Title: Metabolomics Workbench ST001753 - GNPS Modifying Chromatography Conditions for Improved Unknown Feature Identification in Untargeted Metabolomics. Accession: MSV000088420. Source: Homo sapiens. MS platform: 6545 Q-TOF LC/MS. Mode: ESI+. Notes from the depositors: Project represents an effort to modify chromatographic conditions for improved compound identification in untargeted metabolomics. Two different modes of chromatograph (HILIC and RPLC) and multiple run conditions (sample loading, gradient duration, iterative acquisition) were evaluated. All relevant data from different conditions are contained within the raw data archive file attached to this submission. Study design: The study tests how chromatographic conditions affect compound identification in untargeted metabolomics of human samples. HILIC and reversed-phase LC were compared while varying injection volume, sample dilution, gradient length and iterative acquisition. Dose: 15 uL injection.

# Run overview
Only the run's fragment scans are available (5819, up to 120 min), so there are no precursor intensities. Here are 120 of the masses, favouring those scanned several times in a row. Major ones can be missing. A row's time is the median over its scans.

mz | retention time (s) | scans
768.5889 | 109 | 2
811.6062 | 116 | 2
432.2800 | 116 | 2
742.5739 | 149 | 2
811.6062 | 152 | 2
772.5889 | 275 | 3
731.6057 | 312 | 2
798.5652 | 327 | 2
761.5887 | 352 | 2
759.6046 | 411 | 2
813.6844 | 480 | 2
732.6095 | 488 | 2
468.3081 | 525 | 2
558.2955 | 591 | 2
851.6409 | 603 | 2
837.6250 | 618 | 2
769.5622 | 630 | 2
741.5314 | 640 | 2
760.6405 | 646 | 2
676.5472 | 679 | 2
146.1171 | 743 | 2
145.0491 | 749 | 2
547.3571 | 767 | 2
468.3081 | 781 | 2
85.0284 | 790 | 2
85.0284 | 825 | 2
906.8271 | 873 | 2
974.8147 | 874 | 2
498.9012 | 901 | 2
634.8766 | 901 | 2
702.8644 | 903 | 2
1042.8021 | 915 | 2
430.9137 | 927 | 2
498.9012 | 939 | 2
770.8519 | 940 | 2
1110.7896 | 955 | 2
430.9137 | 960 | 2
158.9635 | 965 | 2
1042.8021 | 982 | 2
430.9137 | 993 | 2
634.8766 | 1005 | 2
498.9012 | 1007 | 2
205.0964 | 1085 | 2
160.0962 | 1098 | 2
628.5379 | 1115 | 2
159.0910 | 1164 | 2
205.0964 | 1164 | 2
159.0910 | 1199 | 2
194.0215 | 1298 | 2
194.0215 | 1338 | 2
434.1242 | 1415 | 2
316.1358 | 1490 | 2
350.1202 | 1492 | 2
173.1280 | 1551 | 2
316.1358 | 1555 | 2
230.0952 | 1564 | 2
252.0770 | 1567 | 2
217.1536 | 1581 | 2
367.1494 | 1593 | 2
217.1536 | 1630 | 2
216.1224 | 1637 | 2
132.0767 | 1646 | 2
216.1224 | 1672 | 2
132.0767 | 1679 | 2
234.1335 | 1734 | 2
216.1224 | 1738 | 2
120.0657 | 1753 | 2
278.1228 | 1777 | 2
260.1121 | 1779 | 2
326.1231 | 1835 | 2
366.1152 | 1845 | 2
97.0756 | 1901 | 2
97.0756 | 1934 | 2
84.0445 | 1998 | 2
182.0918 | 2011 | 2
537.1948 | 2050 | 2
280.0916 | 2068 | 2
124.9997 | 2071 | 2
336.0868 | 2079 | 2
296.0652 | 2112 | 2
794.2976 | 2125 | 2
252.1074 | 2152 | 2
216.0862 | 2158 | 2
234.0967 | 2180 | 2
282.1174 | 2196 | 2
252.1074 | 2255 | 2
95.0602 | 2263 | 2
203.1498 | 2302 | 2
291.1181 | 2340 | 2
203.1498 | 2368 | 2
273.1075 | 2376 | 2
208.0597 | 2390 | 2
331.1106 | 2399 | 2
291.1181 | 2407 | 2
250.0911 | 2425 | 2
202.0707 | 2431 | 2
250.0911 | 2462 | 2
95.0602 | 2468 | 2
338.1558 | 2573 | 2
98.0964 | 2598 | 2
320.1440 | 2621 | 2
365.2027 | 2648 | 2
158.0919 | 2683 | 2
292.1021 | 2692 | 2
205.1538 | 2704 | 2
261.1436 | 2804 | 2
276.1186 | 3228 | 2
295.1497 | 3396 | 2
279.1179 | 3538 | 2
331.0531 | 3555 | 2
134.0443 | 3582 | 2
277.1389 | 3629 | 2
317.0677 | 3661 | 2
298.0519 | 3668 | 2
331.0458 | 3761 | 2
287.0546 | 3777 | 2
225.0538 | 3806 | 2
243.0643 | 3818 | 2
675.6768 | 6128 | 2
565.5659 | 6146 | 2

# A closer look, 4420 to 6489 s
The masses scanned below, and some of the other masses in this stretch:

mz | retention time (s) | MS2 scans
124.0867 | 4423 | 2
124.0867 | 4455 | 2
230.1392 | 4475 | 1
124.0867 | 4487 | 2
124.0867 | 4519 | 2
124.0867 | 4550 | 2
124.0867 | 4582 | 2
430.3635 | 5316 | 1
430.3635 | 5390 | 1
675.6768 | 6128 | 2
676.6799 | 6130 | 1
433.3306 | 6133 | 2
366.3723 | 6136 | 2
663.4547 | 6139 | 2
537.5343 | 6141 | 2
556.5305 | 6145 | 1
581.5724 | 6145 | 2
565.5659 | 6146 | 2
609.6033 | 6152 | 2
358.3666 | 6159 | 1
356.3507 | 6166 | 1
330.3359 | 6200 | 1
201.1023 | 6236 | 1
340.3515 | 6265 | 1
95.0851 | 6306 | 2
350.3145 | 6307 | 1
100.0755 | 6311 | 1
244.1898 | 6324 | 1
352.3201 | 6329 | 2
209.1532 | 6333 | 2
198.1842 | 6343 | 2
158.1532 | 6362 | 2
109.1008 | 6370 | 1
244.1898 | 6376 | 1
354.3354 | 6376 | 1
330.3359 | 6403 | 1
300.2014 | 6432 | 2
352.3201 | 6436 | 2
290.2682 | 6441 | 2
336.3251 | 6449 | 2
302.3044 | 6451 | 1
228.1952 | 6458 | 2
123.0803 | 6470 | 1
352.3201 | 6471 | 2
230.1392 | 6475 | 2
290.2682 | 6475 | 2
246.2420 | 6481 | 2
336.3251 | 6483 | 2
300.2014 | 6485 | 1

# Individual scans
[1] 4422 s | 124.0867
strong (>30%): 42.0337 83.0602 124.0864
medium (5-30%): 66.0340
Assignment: The ion is C6H10N3+. Confidence 1.00. Class: Organonitrogen compounds.
Peaks:
  124.0864: precursor
  83.0602: C4H7N2+ (C2H3N lost)
  66.0340: C4H4N+ (C2H6N2 lost)
  42.0337: C2H4N+ (C4H6N2 lost)

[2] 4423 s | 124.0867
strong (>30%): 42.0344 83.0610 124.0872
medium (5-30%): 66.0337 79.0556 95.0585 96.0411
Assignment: The ion is C6H10N3+. Confidence 1.00.
Peaks:
  124.0872: precursor
  83.0610: C4H7N2+ (C2H3N lost)
  66.0337: C4H4N+ (C2H6N2 lost)
  42.0344: C2H4N+ (C4H6N2 lost)

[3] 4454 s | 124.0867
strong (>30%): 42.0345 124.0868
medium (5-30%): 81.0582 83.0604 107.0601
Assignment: The ion is C6H10N3+. Confidence 1.00.
Peaks:
  124.0868: precursor
  107.0601: C6H7N2+ (NH3 lost)
  83.0604: C4H7N2+ (C2H3N lost)
  42.0345: C2H4N+ (C4H6N2 lost)

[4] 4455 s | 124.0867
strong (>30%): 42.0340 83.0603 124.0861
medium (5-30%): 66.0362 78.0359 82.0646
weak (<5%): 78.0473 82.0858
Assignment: The ion is C6H10N3+. Confidence 1.00.
Peaks:
  124.0861: precursor
  83.0603: C4H7N2+ (C2H3N lost)
  82.0646: C5H8N+ (CH2N2 lost)
  42.0340: C2H4N+ (C4H6N2 lost)

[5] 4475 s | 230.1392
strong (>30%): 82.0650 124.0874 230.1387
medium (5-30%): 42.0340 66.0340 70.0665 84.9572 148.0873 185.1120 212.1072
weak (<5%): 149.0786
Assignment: The ion is C12H16N5+. Confidence 0.94. Class: Diazines.
Peaks:
  230.1387: precursor
  148.0873: C8H10N3+ (C4H6N2 lost)
  124.0874: C6H10N3+
  82.0650: C5H8N+
  66.0340: C4H4N+
  42.0340: C2H4N+

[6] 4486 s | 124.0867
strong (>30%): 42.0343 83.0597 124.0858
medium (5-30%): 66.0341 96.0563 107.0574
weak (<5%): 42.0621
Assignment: The ion is C6H10N3+. Confidence 0.98.
Peaks:
  124.0858: precursor
  96.0563: C4H6N3+ (C2H4 lost)
  83.0597: C4H7N2+ (C2H3N lost)
  66.0341: C4H4N+ (C2H6N2 lost)
  42.0343: C2H4N+ (C4H6N2 lost)

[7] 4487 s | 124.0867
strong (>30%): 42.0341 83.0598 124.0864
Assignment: The ion is C6H10N3+. Confidence 0.99.
Peaks:
  124.0864: precursor
  83.0598: C4H7N2+ (C2H3N lost)
  42.0341: C2H4N+ (C4H6N2 lost)

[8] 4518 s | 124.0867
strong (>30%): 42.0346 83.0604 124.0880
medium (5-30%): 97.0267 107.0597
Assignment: The ion is C6H10N3+. Confidence 0.98.
Peaks:
  124.0880: precursor
  107.0597: C6H7N2+ (NH3 lost)
  83.0604: C4H7N2+ (C2H3N lost)
  42.0346: C2H4N+ (C4H6N2 lost)

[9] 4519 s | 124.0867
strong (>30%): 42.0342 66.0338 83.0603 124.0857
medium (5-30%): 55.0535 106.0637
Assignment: The ion is C6H10N3+. Confidence 1.00.
Peaks:
  124.0857: precursor
  83.0603: C4H7N2+ (C2H3N lost)
  66.0338: C4H4N+ (C2H6N2 lost)
  55.0535: C4H7+ (C2H3N3 lost)
  42.0342: C2H4N+ (C4H6N2 lost)

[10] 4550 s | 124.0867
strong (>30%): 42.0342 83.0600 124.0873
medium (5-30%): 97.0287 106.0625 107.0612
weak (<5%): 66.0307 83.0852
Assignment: The ion is C6H10N3+. Confidence 1.00.
Peaks:
  124.0873: precursor
  107.0612: C6H7N2+ (NH3 lost)
  83.0600: C4H7N2+ (C2H3N lost)
  42.0342: C2H4N+ (C4H6N2 lost)

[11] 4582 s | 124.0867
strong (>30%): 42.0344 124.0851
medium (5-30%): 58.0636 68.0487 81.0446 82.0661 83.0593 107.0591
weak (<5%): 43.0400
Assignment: The ion is C6H10N3+. Confidence 0.98.
Peaks:
  107.0591: C6H7N2+ (NH3 lost)
  83.0593: C4H7N2+ (C2H3N lost)
  82.0661: C5H8N+ (CH2N2 lost)
  81.0446: C4H5N2+ (C2H5N lost)
  68.0487: C4H6N+ (C2H4N2 lost)
  42.0344: C2H4N+ (C4H6N2 lost)

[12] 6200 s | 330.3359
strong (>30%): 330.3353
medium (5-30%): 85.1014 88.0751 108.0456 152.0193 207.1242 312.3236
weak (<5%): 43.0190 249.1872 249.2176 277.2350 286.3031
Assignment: The ion is C20H44NO2+. Confidence 0.99.
Candidates, with the chance of each:
  2-[hexadecyl(2-hydroxyethyl)amino]ethanol, CCCCCCCCCCCCCCCCN(CCO)CCO as [M+H]+ (0.46)
  eicosanoate, CCCCCCCCCCCCCCCCCCCC(=O)O as [M+NH4]+ (0.04)
  other (0.50)
Peaks:
  330.3353: precursor
  312.3236: C20H42NO+ (H2O lost)
  88.0751: C4H10NO+
  85.1014: C6H13+
  43.0190: C2H3O+

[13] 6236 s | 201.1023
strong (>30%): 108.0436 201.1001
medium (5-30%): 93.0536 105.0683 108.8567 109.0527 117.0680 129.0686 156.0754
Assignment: Ranked ion formulas (unconfirmed): C12H13N2O+, score 0.89. The first would be C12H12N2O as [M+H]+. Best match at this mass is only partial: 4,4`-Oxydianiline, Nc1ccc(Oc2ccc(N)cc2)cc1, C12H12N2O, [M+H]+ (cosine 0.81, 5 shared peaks).

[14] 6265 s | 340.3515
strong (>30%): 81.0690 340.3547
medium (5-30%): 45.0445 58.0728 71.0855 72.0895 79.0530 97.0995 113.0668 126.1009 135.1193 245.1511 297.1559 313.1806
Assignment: Fragments with one fitting formula: 71.0855 C5H11+. Formula: undetermined. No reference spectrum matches.

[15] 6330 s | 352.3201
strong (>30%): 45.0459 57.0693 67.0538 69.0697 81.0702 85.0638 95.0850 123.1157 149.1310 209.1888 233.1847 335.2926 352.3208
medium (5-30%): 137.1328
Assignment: The ion is C22H42NO2+. Confidence 0.91.
Peaks:
  352.3208: precursor
  335.2926: C22H39O2+ (NH3 lost)
  209.1888: C14H25O+
  137.1328: C10H17+
  123.1157: C9H15+
  95.0850: C7H11+
  85.0638: C5H9O+
  81.0702: C6H9+
  69.0697: C5H9+
  67.0538: C5H7+
  57.0693: C4H9+

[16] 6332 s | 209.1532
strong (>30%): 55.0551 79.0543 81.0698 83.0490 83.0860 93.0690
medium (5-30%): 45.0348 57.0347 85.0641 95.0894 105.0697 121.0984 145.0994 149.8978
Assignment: The ion is C13H21O2+. Confidence 0.99.
Peaks:
  105.0697: C8H9+
  93.0690: C7H9+
  85.0641: C5H9O+
  83.0860: C6H11+
  83.0490: C5H7O+
  81.0698: C6H9+
  79.0543: C6H7+
  55.0551: C4H7+

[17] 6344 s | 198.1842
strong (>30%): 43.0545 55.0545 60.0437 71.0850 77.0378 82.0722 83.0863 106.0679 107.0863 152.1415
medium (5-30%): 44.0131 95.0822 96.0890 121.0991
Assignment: C12H24NO+; most likely C12H23NO as [M+H]+. No structure assigned. Confidence 0.91.
Peaks:
  107.0863: C8H11+
  83.0863: C6H11+
  77.0378: C6H5+
  71.0850: C5H11+
  60.0437: C2H6NO+
  55.0545: C4H7+
  44.0131: CH2NO+
  43.0545: C3H7+

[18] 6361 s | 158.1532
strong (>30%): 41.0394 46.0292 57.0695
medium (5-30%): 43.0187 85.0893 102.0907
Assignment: C9H20NO+; most likely C9H19NO as [M+H]+. No structure assigned. Confidence 0.98. Class: Carboxylic acids and derivatives.
Peaks:
  102.0907: C5H12NO+ (C4H8 lost)
  57.0695: C4H9+
  46.0292: CH4NO+
  43.0187: C2H3O+
  41.0394: C3H5+

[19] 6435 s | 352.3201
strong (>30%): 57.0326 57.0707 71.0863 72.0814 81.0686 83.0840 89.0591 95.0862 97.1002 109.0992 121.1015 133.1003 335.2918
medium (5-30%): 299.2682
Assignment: Ion formula probably C22H42NO2+. Confidence 0.86.
Peaks:
  335.2918: C22H39O2+ (NH3 lost)
  133.1003: C10H13+
  121.1015: C9H13+
  97.1002: C7H13+
  95.0862: C7H11+
  72.0814: C4H10N+
  71.0863: C5H11+
  57.0707: C4H9+
  57.0326: C3H5O+

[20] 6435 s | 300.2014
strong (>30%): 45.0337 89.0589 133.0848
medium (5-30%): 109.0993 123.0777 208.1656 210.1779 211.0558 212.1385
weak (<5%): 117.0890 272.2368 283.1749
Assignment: Likely Hexaethylene glycol, OCCOCCOCCOCCOCCOCCO (C12H26O7, [M+NH4]+). Confidence 0.89.
Candidates for C12H26O7 [M+NH4]+, with the chance of each:
  Hexaethylene glycol, OCCOCCOCCOCCOCCOCCO (0.89)
  other (0.11)
Peaks:
  283.1749: C12H27O7+ (NH3 lost)
  133.0848: C6H13O3+ (*CCOCCOCCO)
  89.0589: C4H9O2+ (*CCOCCO)
  45.0337: C2H5O+

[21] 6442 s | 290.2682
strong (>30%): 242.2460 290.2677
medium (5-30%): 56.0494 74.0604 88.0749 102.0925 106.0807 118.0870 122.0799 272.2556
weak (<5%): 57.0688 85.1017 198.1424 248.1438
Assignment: Tentatively N,N-bis(2-hydroxyethyl)dodecan-1-amine oxide, CCCCCCCCCCCC[N+]([O-])(CCO)CCO or a related isomer (C16H35NO3, [M+H]+). Confidence 0.50. Class: Organonitrogen compounds.
Candidates for C16H35NO3 [M+H]+, with the chance of each:
  N,N-bis(2-hydroxyethyl)dodecan-1-amine oxide, CCCCCCCCCCCC[N+]([O-])(CCO)CCO (0.39)
  other (0.61)
Peaks:
  290.2677: precursor
  242.2460: C15H32NO+ (CH4O2 lost)
  118.0870: C5H12NO2+
  88.0749: C4H10NO+
  85.1017: C6H13+
  74.0604: C3H8NO+
  57.0688: C4H9+
  56.0494: C3H6N+

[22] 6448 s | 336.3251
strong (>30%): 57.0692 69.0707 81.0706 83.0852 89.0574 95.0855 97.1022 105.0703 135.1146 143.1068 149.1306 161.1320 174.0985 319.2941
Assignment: The ion is C22H42NO+. Confidence 0.91.
Peaks:
  161.1320: C12H17+
  105.0703: C8H9+
  97.1022: C7H13+
  95.0855: C7H11+
  83.0852: C6H11+
  81.0706: C6H9+
  69.0707: C5H9+
  57.0692: C4H9+

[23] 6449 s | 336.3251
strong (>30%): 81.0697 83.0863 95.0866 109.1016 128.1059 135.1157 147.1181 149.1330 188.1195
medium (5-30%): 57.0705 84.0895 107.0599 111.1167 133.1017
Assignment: Tentatively the lipid FA 22:2 amide (C22H41NO, [M+H]+). This scan alone may not settle the call. Confidence 0.54.
Peaks:
  149.1330: C11H17+
  135.1157: C10H15+
  133.1017: C10H13+
  128.1059: C7H14NO+
  111.1167: C8H15+
  109.1016: C8H13+
  83.0863: C6H11+
  81.0697: C6H9+
  57.0705: C4H9+

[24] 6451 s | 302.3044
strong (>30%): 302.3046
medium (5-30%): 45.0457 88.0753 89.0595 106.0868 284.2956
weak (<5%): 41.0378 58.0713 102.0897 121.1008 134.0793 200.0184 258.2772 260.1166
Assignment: The ion is C18H40NO2+. Confidence 0.99.
Peaks:
  302.3046: precursor
  284.2956: C18H38NO+ (H2O lost)
  258.2772: C16H36NO+ (C2H4O lost)
  121.1008: C9H13+
  106.0868: C4H12NO2+
  88.0753: C4H10NO+
  41.0378: C3H5+

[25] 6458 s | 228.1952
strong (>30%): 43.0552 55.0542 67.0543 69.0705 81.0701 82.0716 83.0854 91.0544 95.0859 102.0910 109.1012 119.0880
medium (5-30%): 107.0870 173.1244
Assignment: C13H26NO2+; most likely C13H25NO2 as [M+H]+. No structure assigned. Confidence 0.78. Class: Fatty Acyls.
Peaks:
  109.1012: C8H13+
  102.0910: C5H12NO+
  95.0859: C7H11+
  91.0544: C7H7+
  83.0854: C6H11+
  81.0701: C6H9+
  69.0705: C5H9+
  67.0543: C5H7+
  55.0542: C4H7+
  43.0552: C3H7+

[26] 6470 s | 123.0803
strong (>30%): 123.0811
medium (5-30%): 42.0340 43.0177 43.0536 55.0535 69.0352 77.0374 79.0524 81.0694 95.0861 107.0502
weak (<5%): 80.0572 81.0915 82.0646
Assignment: C8H11O+; most likely C8H10O as [M+H]+. No structure assigned. Confidence 0.72.
Candidates for C8H10O [M+H]+, with the chance of each:
  3,5-dimethylcyclohexa-2,5-dien-1-one, CC1=CC(=O)C=C(C)C1 (0.19)
  2,5-dimethylcyclohexa-2,5-dien-1-one, CC1=CC(=O)C(C)=CC1 (0.07)
  3,4-Xylenol, Cc1ccc(O)cc1C (0.06)
  other (0.68)
Peaks:
  123.0811: precursor
  107.0502: C7H7O+ (CH4 lost)
  95.0861: C7H11+ (CO lost)
  81.0694: C6H9+ (C2H2O lost)
  77.0374: C6H5+ (C2H6O lost)
  55.0535: C4H7+ (C4H4O lost)
  43.0536: C3H7+ (C5H4O lost)
  43.0177: C2H3O+ (C6H8 lost)

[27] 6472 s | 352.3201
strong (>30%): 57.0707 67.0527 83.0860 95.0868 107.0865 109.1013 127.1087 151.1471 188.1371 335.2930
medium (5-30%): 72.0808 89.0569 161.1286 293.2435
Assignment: The ion is C22H42NO2+.

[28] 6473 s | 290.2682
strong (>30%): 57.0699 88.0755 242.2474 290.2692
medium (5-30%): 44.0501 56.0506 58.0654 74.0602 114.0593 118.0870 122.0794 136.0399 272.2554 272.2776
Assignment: Tentatively N,N-bis(2-hydroxyethyl)dodecan-1-amine oxide, CCCCCCCCCCCC[N+]([O-])(CCO)CCO or a related isomer (C16H35NO3, [M+H]+). Confidence 0.50. Class: Organonitrogen compounds.
Peaks:
  290.2692: precursor
  242.2474: C15H32NO+ (CH4O2 lost)
  118.0870: C5H12NO2+
  88.0755: C4H10NO+
  74.0602: C3H8NO+
  58.0654: C3H8N+
  57.0699: C4H9+
  44.0501: C2H6N+

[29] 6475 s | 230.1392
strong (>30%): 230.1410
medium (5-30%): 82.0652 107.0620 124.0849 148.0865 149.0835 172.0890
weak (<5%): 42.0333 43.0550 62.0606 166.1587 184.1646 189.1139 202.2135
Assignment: The ion is C12H16N5+. This scan alone may not settle the call.

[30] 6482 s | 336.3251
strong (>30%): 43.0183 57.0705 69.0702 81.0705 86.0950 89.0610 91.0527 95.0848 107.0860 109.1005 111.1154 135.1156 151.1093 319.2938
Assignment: Tentatively the lipid FA 22:2 amide (C22H41NO, [M+H]+). This scan alone may not settle the call. Confidence 0.69.
Peaks:
  135.1156: C10H15+
  109.1005: C8H13+
  107.0860: C8H11+
  95.0848: C7H11+
  81.0705: C6H9+
  69.0702: C5H9+
  57.0705: C4H9+
  43.0183: C2H3O+

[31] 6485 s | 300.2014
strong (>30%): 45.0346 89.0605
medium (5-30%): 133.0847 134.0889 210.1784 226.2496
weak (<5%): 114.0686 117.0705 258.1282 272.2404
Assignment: Likely Hexaethylene glycol, OCCOCCOCCOCCOCCOCCO (C12H26O7, [M+NH4]+). Confidence 0.88.
Candidates for C12H26O7 [M+NH4]+, with the chance of each:
  Hexaethylene glycol, OCCOCCOCCOCCOCCOCCO (0.88)
  other (0.12)
Peaks:
  133.0847: C6H13O3+ (*CCOCCOCCO)
  117.0705: C9H9+
  89.0605: C4H9O2+ (*CCOCCO)
  45.0346: C2H5O+

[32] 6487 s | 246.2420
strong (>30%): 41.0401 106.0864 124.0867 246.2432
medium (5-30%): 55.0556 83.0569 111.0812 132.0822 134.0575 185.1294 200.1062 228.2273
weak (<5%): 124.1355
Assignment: The ion is C14H32NO2+. This scan alone may not settle the call.

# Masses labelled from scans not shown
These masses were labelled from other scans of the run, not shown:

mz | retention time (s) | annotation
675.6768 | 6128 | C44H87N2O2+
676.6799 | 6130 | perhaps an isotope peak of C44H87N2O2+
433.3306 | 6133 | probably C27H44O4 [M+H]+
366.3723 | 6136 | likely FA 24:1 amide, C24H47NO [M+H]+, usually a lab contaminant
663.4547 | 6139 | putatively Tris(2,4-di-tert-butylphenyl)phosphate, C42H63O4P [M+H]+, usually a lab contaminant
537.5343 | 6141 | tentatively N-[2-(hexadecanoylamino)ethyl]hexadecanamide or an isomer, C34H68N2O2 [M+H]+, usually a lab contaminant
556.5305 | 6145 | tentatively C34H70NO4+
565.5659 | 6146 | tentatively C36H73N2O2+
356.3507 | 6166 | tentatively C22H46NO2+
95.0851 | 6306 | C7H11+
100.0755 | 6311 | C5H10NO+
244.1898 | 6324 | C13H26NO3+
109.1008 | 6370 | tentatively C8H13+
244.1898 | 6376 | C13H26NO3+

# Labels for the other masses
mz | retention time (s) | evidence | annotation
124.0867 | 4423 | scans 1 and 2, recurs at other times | C6H10N3+ (perhaps background, or a peak's tail)
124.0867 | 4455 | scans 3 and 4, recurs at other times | C6H10N3+ (perhaps background, or a peak's tail)
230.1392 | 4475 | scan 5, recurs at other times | C12H16N5+ (perhaps background, or a peak's tail)
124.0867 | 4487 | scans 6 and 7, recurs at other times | C6H10N3+ (perhaps background, or a peak's tail)
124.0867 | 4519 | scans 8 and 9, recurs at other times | C6H10N3+ (perhaps background, or a peak's tail)
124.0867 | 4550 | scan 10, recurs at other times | C6H10N3+ (perhaps background, or a peak's tail)
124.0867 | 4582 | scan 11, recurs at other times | C6H10N3+ (perhaps background, or a peak's tail)
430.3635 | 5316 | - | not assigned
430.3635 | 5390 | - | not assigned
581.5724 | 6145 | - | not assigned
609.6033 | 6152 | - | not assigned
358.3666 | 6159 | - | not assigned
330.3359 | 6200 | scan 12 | C20H44NO2+
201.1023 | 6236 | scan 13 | not assigned
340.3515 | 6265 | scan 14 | not assigned
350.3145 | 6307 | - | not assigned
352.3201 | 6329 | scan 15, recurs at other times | C22H42NO2+ (perhaps background, or a peak's tail)
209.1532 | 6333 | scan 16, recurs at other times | C13H21O2+ (perhaps background, or a peak's tail)
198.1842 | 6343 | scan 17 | probably C12H23NO [M+H]+
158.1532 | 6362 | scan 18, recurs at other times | probably C9H19NO [M+H]+ (perhaps background, or a peak's tail)
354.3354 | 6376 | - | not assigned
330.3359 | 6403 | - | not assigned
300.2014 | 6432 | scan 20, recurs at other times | likely Hexaethylene glycol, C12H26O7 [M+NH4]+, usually a lab contaminant (perhaps background, or a peak's tail)
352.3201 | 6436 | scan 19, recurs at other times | tentatively C22H42NO2+ (perhaps background, or a peak's tail)
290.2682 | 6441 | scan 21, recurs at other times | tentatively N,N-bis(2-hydroxyethyl)dodecan-1-amine oxide or an isomer, C16H35NO3 [M+H]+, usually a lab contaminant (perhaps background, or a peak's tail)
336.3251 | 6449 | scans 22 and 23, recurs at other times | tentatively FA 22:2 amide, C22H41NO [M+H]+, usually a lab contaminant (perhaps background, or a peak's tail)
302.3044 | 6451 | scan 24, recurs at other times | C18H40NO2+ (perhaps background, or a peak's tail)
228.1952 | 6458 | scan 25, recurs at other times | probably C13H25NO2 [M+H]+ (perhaps background, or a peak's tail)
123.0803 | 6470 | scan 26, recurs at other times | probably C8H10O [M+H]+ (perhaps background, or a peak's tail)
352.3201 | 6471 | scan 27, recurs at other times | probably C22H42NO2+ (perhaps background, or a peak's tail)
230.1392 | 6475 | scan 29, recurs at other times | probably C12H16N5+ (perhaps background, or a peak's tail)
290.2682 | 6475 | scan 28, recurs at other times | tentatively N,N-bis(2-hydroxyethyl)dodecan-1-amine oxide or an isomer, C16H35NO3 [M+H]+, usually a lab contaminant (perhaps background, or a peak's tail)
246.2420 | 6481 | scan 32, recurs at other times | probably C14H32NO2+ (perhaps background, or a peak's tail)
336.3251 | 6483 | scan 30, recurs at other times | tentatively FA 22:2 amide, C22H41NO [M+H]+, usually a lab contaminant (perhaps background, or a peak's tail)
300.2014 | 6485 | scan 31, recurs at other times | likely Hexaethylene glycol, C12H26O7 [M+NH4]+, usually a lab contaminant (perhaps background, or a peak's tail)